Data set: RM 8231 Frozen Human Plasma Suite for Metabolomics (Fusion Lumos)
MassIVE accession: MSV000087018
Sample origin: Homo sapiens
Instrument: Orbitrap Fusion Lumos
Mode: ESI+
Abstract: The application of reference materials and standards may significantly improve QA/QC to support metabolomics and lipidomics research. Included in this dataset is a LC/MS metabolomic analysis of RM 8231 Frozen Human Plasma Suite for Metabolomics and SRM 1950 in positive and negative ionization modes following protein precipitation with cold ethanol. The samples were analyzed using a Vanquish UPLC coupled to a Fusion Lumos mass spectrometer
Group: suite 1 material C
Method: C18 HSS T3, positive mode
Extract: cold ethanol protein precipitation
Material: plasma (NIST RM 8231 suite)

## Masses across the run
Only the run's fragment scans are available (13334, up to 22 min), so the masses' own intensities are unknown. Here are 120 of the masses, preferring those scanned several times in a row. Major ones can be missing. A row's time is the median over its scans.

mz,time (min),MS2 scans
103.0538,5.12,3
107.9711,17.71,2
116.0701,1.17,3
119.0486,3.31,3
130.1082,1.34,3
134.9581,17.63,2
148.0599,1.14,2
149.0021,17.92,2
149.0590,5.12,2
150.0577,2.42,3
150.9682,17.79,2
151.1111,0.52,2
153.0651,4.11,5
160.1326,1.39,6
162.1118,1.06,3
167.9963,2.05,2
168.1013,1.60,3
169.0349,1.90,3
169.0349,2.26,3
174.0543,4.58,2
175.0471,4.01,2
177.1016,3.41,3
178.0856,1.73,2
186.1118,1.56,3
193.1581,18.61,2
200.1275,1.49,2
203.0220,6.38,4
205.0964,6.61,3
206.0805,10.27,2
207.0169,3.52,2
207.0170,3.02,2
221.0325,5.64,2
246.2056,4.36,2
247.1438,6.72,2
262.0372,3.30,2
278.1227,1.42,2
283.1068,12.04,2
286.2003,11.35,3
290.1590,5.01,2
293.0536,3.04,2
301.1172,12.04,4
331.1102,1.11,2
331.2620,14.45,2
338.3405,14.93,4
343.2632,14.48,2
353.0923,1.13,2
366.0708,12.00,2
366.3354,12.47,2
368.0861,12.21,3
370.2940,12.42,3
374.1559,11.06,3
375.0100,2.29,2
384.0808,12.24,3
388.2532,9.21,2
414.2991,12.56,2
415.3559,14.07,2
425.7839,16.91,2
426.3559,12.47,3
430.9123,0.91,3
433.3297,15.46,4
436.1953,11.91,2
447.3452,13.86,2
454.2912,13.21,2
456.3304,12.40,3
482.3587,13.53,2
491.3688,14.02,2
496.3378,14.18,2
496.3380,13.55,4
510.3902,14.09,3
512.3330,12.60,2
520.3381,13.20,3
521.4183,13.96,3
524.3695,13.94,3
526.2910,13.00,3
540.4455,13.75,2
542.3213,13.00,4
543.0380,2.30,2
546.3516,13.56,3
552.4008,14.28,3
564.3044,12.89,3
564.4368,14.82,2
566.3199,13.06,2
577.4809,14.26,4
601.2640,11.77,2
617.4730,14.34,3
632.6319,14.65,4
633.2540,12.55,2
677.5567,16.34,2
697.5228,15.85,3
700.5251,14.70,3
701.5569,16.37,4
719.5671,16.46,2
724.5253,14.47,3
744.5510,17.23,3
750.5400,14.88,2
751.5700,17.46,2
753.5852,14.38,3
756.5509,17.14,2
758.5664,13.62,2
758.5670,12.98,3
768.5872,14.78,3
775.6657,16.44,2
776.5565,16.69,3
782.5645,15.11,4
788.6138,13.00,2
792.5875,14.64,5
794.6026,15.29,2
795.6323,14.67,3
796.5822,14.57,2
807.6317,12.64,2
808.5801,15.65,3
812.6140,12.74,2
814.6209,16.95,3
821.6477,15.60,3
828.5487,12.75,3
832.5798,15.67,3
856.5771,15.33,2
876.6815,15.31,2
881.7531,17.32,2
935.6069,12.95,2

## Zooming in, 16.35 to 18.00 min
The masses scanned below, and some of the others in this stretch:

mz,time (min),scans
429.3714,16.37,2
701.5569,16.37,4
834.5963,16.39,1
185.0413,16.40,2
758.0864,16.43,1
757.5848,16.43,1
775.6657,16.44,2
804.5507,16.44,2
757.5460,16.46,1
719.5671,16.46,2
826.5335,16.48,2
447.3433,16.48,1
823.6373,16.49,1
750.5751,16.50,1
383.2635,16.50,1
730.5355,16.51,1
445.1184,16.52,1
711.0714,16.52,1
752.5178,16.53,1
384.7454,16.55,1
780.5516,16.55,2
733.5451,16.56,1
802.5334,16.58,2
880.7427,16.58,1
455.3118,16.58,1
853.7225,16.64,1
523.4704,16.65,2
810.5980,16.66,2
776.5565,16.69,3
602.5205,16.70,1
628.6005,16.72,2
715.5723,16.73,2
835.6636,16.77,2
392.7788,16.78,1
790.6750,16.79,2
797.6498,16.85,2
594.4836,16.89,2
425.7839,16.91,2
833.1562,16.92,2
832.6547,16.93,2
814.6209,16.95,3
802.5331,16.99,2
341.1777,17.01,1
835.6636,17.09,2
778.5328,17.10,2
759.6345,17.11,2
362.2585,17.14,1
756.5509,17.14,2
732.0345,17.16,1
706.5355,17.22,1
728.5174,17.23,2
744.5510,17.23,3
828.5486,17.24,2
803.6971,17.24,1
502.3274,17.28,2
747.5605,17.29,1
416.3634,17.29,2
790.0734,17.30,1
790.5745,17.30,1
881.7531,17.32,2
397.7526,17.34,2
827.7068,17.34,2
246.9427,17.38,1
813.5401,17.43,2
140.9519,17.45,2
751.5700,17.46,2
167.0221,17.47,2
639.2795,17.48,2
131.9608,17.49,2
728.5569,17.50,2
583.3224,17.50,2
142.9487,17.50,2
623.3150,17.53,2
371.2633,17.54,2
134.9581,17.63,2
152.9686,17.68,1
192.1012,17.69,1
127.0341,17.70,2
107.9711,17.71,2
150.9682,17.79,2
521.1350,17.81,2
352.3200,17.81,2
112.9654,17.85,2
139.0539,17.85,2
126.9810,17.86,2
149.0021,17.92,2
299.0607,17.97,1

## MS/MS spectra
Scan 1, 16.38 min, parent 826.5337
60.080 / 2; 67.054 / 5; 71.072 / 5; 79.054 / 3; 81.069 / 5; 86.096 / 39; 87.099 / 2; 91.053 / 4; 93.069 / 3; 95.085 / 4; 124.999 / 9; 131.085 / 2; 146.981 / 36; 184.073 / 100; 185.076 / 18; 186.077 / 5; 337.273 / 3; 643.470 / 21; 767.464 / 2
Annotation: Tentative composition C46H78NNaO8P+. (p = 0.84). Likely class: Glycerophospholipids.
Annotated peaks:
643.470 = C39H66NO4P+•
146.981 = C2H5NaO4P+
86.096 = C5H12N+
81.069 = C6H9+
67.054 = C5H7+

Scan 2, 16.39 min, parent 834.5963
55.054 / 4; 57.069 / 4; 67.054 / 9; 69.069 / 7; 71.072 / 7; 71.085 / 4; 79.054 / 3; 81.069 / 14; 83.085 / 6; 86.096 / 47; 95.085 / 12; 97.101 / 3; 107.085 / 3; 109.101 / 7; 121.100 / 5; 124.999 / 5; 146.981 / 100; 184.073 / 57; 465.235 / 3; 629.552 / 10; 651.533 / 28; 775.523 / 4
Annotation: Likely formula C46H86NO8P ([M+Na]+, ion C46H86NNaO8P+). (p = 0.83).
Annotated peaks:
651.533 = C39H74NO4P+•
146.981 = C2H5NaO4P+
121.100 = C9H13+
109.101 = C8H13+
95.085 = C7H11+
86.096 = C5H12N+
83.085 = C6H11+
81.069 = C6H9+
69.069 = C5H9+
67.054 = C5H7+
55.054 = C4H7+

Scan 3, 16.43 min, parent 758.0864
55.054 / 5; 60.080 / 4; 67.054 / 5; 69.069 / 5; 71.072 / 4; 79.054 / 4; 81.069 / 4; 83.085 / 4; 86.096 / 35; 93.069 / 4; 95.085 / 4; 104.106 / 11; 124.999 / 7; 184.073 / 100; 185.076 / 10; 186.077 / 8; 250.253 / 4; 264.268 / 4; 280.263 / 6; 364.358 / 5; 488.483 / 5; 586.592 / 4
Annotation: Low-mass fragments fit 104.106 C5H14NO+, 86.096 C5H12N+. Formula: undetermined. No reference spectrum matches.

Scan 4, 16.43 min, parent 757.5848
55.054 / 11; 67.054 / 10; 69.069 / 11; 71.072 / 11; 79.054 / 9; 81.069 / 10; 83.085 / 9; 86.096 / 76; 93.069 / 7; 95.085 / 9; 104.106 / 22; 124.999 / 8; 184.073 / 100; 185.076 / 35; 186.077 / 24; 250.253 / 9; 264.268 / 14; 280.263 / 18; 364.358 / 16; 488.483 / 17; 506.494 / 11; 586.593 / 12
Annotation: Low-mass fragments fit 104.106 C5H14NO+, 95.085 C7H11+, 93.069 C7H9+, 86.096 C5H12N+, 83.085 C6H11+, 81.069 C6H9+, 79.054 C6H7+, 69.069 C5H9+, 67.054 C5H7+, 55.054 C4H7+. Often a marker: 104.106 (choline); isomers are possible. Formula: undetermined. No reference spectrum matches.

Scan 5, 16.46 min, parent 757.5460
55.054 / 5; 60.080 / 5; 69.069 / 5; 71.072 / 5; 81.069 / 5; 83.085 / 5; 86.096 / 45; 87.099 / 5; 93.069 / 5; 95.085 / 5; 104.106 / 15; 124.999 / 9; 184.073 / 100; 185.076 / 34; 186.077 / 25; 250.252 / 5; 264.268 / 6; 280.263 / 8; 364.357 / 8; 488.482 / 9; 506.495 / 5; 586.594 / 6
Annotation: Low-mass fragments fit 104.106 C5H14NO+, 95.085 C7H11+, 86.096 C5H12N+, 83.085 C6H11+, 81.069 C6H9+, 69.069 C5H9+. Formula: undetermined. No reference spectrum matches.

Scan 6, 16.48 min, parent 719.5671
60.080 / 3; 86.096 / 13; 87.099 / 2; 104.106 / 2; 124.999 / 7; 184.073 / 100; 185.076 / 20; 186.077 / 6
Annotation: Likely formula C39H79N2O7P ([M+H]+, ion C39H80N2O7P+). (p = 0.90).
Annotated peaks:
184.073 = C5H15NO4P+
124.999 = C2H6O4P+
86.096 = C5H12N+

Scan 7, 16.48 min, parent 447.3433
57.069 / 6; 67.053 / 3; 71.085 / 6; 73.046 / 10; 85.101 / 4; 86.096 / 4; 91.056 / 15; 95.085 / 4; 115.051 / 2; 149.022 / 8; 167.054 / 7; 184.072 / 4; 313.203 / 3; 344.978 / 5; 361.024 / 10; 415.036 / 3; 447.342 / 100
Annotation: Low-mass fragments fit 149.022 C8H5O3+, 95.085 C7H11+, 86.096 C5H12N+, 85.101 C6H13+, 71.085 C5H11+, 67.053 C5H7+, 57.069 C4H9+. Often a marker: 149.022 (phthalate); isomers are possible. Formula: undetermined. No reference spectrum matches.

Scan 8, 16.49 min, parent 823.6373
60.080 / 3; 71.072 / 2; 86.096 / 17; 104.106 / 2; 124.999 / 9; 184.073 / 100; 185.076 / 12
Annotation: A weak lead: PC O-40:5, C48H88NO7P, [M+H]+. The selected precursor is its M+1 isotope peak. (p = 0.64)

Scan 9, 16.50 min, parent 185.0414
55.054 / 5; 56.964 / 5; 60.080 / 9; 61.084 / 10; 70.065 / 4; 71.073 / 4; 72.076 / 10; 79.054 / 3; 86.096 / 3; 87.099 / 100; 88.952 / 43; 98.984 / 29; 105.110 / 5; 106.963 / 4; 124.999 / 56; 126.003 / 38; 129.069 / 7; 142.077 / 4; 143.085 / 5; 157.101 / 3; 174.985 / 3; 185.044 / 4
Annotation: Tentative composition C6H10NaO5+. This spectrum alone may not be enough to confirm it. Much of the strong signal is not assigned to this ion.

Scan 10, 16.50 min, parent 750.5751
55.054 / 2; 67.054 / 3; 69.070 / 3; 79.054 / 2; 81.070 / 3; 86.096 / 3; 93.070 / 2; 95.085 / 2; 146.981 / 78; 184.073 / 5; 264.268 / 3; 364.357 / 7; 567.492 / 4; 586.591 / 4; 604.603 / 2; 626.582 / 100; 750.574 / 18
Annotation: Tentative composition C42H82NNaO6P+. This ion alone may not settle the call. (p = 0.69).
Annotated peaks:
750.574 = C42H82NNaO6P+ (precursor)
626.582 = C40H77NNaO2+
146.981 = C2H5NaO4P+

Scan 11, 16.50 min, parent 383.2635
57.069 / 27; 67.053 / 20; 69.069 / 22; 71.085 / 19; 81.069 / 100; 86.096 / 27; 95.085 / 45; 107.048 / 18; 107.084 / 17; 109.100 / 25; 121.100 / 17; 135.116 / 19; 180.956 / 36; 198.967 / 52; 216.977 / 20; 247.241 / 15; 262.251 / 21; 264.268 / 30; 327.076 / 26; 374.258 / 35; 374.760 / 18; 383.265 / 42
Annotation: Low-mass fragments fit 135.116 C10H15+, 121.100 C9H13+, 109.100 C8H13+, 107.084 C8H11+, 107.048 C7H7O+, 95.085 C7H11+, 86.096 C5H12N+, 81.069 C6H9+, 71.085 C5H11+, 69.069 C5H9+, 67.053 C5H7+, 57.069 C4H9+. Formula: undetermined. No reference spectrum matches.

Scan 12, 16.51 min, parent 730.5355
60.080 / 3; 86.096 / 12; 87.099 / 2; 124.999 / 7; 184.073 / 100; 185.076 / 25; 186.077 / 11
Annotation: Level 3: PC 32:2 | C40H76NO8P | [M+H]+.
Annotated peaks:
184.073 = C5H15NO4P+
124.999 = C2H6O4P+
86.096 = C5H12N+

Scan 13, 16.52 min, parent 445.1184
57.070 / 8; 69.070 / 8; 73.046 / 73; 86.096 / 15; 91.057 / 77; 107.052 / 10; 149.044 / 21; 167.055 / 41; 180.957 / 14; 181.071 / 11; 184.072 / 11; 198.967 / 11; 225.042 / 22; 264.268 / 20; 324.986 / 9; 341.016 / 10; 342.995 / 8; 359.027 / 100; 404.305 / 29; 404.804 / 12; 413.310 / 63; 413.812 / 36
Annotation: Reads as siloxane background ion. (p = 0.56)

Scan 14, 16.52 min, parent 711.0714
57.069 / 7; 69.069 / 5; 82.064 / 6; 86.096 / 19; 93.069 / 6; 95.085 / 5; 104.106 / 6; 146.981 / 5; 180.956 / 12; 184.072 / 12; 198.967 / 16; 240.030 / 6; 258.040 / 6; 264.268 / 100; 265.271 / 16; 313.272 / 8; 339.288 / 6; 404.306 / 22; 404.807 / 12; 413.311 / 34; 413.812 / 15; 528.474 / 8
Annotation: Low-mass fragments fit 104.106 C5H14NO+, 95.085 C7H11+, 93.069 C7H9+, 86.096 C5H12N+, 82.064 C5H8N+, 57.069 C4H9+. Formula: undetermined. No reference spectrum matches.

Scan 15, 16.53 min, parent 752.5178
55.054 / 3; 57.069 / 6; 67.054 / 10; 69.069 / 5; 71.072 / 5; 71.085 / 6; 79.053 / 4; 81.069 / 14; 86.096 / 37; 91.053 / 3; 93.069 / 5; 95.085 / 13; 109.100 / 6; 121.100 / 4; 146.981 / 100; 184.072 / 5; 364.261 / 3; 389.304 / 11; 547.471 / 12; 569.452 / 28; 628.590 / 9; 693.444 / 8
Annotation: Comes out with scan 12, and the two masses fit one molecule, C40H76NO8P, as [M+H]+ there and [M+Na]+ here. The ion is then C40H76NNaO8P+.
Annotated peaks:
569.452 = C37H61O4+
547.471 = C38H61NO+•
146.981 = C2H5NaO4P+
109.100 = C8H13+
95.085 = C7H11+
93.069 = C7H9+
86.096 = C5H12N+
81.069 = C6H9+
71.085 = C5H11+
69.069 = C5H9+
67.054 = C5H7+
57.069 = C4H9+

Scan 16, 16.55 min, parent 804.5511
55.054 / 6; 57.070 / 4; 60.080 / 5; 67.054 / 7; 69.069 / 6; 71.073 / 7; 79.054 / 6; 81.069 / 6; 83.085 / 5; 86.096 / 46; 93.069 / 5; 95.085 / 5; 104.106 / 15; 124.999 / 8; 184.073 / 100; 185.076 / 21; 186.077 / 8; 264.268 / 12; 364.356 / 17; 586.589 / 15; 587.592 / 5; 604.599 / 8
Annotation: PC 38:7, C46H78NO8P, [M+H]+; phosphatidylcholine by its class-specific fragments.
Annotated peaks:
586.589 = C40H76NO+
264.268 = C18H34N+
184.073 = C5H15NO4P+
124.999 = C2H6O4P+
104.106 = C5H14NO+
95.085 = C7H11+
93.069 = C7H9+
86.096 = C5H12N+
83.085 = C6H11+
81.069 = C6H9+
79.054 = C6H7+
69.069 = C5H9+
67.054 = C5H7+
60.080 = C3H10N+
57.070 = C4H9+
55.054 = C4H7+

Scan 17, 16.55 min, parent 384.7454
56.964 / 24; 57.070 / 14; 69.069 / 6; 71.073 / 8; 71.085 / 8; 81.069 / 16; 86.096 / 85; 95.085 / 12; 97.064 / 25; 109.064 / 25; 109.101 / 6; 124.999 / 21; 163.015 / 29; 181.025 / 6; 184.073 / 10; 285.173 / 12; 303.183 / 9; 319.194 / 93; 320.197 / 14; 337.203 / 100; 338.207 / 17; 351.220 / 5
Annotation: Low-mass fragments fit 109.101 C8H13+, 109.064 C7H9O+, 97.064 C6H9O+, 95.085 C7H11+, 86.096 C5H12N+, 81.069 C6H9+, 71.085 C5H11+, 69.069 C5H9+, 57.070 C4H9+. Formula: undetermined. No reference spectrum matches.

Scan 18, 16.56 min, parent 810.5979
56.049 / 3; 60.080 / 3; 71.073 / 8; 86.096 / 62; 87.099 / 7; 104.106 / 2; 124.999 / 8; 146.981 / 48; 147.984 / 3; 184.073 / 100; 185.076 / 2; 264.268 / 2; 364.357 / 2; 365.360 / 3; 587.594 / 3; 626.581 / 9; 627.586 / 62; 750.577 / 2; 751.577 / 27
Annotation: Likely formula C46H84NO8P ([M+H]+, ion C46H85NO8P+). (p = 0.88). Likely class: Glycerophospholipids.
Annotated peaks:
627.586 = C39H79O5+
626.581 = C42H76NO2+
184.073 = C5H15NO4P+
124.999 = C2H6O4P+
86.096 = C5H12N+

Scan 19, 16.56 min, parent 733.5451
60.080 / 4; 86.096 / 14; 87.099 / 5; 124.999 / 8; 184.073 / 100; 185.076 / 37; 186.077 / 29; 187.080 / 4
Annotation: Low-mass fragments fit 86.096 C5H12N+. Candidate ion formulas, none certain: C39H78N2O8P+, score 0.13. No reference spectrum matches.

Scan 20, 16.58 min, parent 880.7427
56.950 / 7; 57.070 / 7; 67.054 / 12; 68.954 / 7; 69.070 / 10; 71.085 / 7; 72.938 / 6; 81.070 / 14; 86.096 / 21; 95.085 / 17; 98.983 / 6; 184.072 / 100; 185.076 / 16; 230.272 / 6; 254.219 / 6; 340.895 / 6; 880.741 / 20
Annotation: Low-mass fragments fit 95.085 C7H11+, 86.096 C5H12N+, 81.070 C6H9+, 71.085 C5H11+, 69.070 C5H9+, 67.054 C5H7+, 57.070 C4H9+. Formula: undetermined. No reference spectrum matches.

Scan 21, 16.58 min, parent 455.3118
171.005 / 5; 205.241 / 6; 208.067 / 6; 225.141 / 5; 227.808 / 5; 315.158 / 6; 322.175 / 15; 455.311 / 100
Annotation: Composition C27H44NaO4+; not identified further. This ion alone may not settle the call.

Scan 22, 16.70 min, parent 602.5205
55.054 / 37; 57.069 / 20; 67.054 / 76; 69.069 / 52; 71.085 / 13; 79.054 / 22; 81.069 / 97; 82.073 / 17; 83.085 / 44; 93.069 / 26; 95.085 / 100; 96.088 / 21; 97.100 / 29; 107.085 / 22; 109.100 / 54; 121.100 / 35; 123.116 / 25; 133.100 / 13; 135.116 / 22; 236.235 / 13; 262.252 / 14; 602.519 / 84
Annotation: Low-mass fragments fit 135.116 C10H15+, 133.100 C10H13+, 123.116 C9H15+, 121.100 C9H13+, 109.100 C8H13+, 107.085 C8H11+, 97.100 C7H13+, 95.085 C7H11+, 93.069 C7H9+, 83.085 C6H11+, 81.069 C6H9+, 79.054 C6H7+, 71.085 C5H11+, 69.069 C5H9+, 67.054 C5H7+, 57.069 C4H9+, 55.054 C4H7+. Formula: undetermined. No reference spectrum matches.

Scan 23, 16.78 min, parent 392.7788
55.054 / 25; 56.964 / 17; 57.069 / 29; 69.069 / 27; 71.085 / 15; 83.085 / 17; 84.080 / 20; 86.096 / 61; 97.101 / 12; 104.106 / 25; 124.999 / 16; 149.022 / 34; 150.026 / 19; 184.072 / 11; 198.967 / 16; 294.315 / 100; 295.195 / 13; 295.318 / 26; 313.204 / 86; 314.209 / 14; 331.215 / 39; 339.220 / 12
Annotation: Low-mass fragments fit 104.106 C5H14NO+, 97.101 C7H13+, 86.096 C5H12N+, 84.080 C5H10N+, 83.085 C6H11+, 71.085 C5H11+, 69.069 C5H9+, 57.069 C4H9+, 55.054 C4H7+. Often a marker: 104.106 (choline), 84.080 (lysine or pipecolate immonium); isomers are possible. Formula: undetermined. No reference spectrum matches.

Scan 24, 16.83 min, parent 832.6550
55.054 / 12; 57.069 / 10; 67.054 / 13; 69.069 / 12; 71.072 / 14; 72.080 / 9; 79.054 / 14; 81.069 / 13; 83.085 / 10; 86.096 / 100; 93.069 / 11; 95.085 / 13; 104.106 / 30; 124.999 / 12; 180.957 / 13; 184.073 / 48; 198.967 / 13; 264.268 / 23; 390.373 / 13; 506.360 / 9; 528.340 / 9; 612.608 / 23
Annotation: Tentative composition C50H91NO6P+. This ion alone may not settle the call. (p = 0.57).
Annotated peaks:
528.340 = C28H51NO6P+
184.073 = C5H15NO4P+
124.999 = C2H6O4P+
104.106 = C5H14NO+
95.085 = C7H11+
93.069 = C7H9+
86.096 = C5H12N+
83.085 = C6H11+
81.069 = C6H9+
79.054 = C6H7+
72.080 = C4H10N+
69.069 = C5H9+
67.054 = C5H7+
57.069 = C4H9+
55.054 = C4H7+

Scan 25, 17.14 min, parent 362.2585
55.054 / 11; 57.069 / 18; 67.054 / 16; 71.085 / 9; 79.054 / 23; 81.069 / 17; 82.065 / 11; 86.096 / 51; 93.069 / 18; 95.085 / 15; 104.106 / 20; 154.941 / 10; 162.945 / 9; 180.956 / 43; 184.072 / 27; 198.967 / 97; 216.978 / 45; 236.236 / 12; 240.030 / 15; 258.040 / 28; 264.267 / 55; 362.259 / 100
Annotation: Low-mass fragments fit 104.106 C5H14NO+, 95.085 C7H11+, 93.069 C7H9+, 86.096 C5H12N+, 82.065 C5H8N+, 81.069 C6H9+, 79.054 C6H7+, 71.085 C5H11+, 67.054 C5H7+, 57.069 C4H9+, 55.054 C4H7+. Often a marker: 104.106 (choline); isomers are possible. Formula: undetermined. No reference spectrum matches.

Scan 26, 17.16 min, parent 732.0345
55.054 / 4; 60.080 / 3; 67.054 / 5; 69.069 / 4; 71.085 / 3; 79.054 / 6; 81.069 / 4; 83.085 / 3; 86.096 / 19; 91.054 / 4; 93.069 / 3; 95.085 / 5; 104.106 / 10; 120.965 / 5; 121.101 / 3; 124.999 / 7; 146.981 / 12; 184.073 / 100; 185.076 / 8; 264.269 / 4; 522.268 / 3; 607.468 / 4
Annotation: Low-mass fragments fit 104.106 C5H14NO+, 86.096 C5H12N+, 79.054 C6H7+, 67.054 C5H7+. Formula: undetermined. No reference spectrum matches.

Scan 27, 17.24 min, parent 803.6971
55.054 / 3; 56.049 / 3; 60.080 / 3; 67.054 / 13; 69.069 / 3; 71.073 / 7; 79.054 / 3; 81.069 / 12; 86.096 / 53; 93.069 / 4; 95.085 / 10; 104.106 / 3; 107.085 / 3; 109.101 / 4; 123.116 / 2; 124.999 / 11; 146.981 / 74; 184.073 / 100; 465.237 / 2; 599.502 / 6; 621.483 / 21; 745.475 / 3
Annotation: Likely formula C46H95N2O6P ([M+H]+, ion C46H96N2O6P+). A better scan would help confirm this. (p = 0.91).
Annotated peaks:
184.073 = C5H15NO4P+
124.999 = C2H6O4P+
109.101 = C8H13+
95.085 = C7H11+
86.096 = C5H12N+
81.069 = C6H9+
67.054 = C5H7+

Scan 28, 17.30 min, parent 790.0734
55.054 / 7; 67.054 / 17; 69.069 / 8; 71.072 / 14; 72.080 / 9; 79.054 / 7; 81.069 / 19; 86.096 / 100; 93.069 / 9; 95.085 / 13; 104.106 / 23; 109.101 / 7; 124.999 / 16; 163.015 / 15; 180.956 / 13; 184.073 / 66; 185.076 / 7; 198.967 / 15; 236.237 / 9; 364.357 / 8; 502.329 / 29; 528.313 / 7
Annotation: Low-mass fragments fit 109.101 C8H13+, 104.106 C5H14NO+, 95.085 C7H11+, 93.069 C7H9+, 86.096 C5H12N+, 81.069 C6H9+, 79.054 C6H7+, 72.080 C4H10N+, 69.069 C5H9+, 67.054 C5H7+, 55.054 C4H7+. Often a marker: 104.106 (choline); isomers are possible. Formula: undetermined. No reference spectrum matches.

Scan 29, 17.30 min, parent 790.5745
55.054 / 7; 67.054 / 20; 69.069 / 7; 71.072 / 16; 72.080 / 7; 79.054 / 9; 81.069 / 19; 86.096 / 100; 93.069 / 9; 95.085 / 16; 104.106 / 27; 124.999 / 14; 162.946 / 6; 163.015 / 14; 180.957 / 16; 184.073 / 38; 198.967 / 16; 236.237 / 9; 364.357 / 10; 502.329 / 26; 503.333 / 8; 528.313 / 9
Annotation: Low-mass fragments fit 104.106 C5H14NO+, 95.085 C7H11+, 93.069 C7H9+, 86.096 C5H12N+, 81.069 C6H9+, 79.054 C6H7+, 72.080 C4H10N+, 69.069 C5H9+, 67.054 C5H7+, 55.054 C4H7+. Often a marker: 104.106 (choline); isomers are possible. Formula: undetermined. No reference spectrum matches.

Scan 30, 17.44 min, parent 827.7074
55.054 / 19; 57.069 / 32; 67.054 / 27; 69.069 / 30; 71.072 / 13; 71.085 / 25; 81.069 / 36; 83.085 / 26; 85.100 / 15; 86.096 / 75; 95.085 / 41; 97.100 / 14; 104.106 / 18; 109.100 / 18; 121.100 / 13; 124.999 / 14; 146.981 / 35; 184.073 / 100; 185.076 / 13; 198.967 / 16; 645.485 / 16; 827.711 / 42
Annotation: Low-mass fragments fit 121.100 C9H13+, 109.100 C8H13+, 104.106 C5H14NO+, 97.100 C7H13+, 95.085 C7H11+, 86.096 C5H12N+, 85.100 C6H13+, 83.085 C6H11+, 81.069 C6H9+, 71.085 C5H11+, 69.069 C5H9+, 67.054 C5H7+, 57.069 C4H9+, 55.054 C4H7+. Often a marker: 104.106 (choline); isomers are possible. Formula: undetermined. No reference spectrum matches.

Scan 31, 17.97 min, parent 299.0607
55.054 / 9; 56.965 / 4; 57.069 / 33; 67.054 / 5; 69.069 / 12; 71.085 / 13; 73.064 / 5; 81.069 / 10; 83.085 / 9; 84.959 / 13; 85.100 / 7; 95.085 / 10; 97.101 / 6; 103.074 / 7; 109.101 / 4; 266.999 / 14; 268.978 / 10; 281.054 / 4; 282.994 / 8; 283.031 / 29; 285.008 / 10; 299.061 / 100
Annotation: Low-mass fragments fit 97.101 C7H13+, 95.085 C7H11+, 85.100 C6H13+, 83.085 C6H11+, 81.069 C6H9+, 73.064 C4H9O+, 71.085 C5H11+, 69.069 C5H9+, 67.054 C5H7+, 57.069 C4H9+, 55.054 C4H7+. Formula: undetermined. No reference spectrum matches.

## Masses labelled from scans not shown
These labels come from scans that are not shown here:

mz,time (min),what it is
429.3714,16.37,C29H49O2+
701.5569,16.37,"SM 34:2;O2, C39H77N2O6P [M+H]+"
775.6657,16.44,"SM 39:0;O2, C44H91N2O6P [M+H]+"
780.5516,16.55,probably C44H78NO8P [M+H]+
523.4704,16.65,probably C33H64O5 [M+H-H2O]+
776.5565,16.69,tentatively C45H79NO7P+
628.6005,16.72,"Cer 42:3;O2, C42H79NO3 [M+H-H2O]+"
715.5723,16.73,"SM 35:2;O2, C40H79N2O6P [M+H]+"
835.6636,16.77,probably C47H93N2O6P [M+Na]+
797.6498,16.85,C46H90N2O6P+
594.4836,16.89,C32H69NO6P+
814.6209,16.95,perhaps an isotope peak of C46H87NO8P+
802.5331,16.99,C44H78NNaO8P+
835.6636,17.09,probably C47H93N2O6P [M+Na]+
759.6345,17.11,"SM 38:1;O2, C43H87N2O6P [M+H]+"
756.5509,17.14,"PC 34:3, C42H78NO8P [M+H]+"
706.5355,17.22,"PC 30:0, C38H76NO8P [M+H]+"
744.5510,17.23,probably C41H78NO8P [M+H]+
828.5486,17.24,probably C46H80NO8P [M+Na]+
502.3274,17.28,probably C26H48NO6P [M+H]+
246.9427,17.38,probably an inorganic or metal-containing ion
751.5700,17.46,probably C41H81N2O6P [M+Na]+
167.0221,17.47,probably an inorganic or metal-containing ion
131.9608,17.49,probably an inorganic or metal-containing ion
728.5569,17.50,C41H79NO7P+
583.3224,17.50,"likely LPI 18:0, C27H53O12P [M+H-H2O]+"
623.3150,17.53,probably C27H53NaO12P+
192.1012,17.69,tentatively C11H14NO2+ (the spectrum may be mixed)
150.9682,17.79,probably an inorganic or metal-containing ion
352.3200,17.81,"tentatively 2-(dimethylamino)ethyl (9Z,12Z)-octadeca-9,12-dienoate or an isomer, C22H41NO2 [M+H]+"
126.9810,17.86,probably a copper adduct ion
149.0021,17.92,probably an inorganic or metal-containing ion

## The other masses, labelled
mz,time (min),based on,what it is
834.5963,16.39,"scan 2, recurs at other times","probably C46H86NO8P [M+Na]+ (perhaps background, or a peak's tail)"
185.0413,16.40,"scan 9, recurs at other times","tentatively C6H10NaO5+ (the spectrum may be mixed) (perhaps background, or a peak's tail)"
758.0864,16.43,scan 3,unknown
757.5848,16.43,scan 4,unknown
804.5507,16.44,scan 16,"PC 38:7, C46H78NO8P [M+H]+"
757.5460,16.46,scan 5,unknown
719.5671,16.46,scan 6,probably C39H79N2O7P [M+H]+
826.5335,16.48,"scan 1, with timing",probably [M+Na]+ of the molecule that gives 804.5507 (PC 38:7)
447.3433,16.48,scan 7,unknown
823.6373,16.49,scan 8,perhaps an isotope peak of C48H89NO7P+
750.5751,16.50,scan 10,tentatively C42H82NNaO6P+
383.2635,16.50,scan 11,unknown
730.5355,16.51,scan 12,"PC 32:2, C40H76NO8P [M+H]+"
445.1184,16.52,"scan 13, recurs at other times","probably a siloxane background ion (perhaps background, or a peak's tail)"
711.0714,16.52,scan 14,unknown
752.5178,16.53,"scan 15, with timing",probably [M+Na]+ of the molecule that gives 730.5355 (PC 32:2)
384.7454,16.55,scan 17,unknown
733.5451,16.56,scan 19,unknown
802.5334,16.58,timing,probably [M+Na]+ of the molecule that gives 780.5516 (C44H78NO8P)
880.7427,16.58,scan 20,unknown
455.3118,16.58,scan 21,probably C27H44NaO4+
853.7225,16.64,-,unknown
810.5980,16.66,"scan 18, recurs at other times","probably C46H84NO8P [M+H]+ (perhaps background, or a peak's tail)"
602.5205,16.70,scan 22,unknown
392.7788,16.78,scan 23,unknown
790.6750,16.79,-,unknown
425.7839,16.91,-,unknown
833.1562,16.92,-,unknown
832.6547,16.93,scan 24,tentatively C50H91NO6P+
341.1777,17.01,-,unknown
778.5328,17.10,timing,probably [M+Na]+ of the molecule that gives 756.5509 (PC 34:3)
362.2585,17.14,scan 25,unknown
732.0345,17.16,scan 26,unknown
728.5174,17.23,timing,probably [M+Na]+ of the molecule that gives 706.5355 (PC 30:0)
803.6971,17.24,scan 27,probably C46H95N2O6P [M+H]+
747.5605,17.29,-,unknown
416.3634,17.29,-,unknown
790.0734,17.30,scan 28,unknown
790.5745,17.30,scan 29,unknown
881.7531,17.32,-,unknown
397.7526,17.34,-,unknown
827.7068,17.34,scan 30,unknown
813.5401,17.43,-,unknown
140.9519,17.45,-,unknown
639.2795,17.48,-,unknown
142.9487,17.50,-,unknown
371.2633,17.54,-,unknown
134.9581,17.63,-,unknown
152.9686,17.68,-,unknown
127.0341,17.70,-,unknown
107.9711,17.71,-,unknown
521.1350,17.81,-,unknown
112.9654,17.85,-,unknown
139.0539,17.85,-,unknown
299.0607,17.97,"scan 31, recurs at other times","unknown (perhaps background, or a peak's tail)"

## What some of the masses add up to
- At 16.44 min, 2 masses probably come from one molecule, PC 38:7 (C46H78NO8P): 804.5507 [M+H]+ and 826.5335 [M+Na]+.
- At 16.51 min, 2 masses probably come from one molecule, PC 32:2 (C40H76NO8P): 730.5355 [M+H]+ and 752.5178 [M+Na]+.
- At 16.55 min, 2 masses probably come from one molecule, C44H78NO8P: 780.5516 [M+H]+ and 802.5334 [M+Na]+.
- At 17.14 min, 2 masses probably come from one molecule, PC 34:3 (C42H78NO8P): 756.5509 [M+H]+ and 778.5328 [M+Na]+.
- At 17.22 min, 2 masses probably come from one molecule, PC 30:0 (C38H76NO8P): 706.5355 [M+H]+ and 728.5174 [M+Na]+.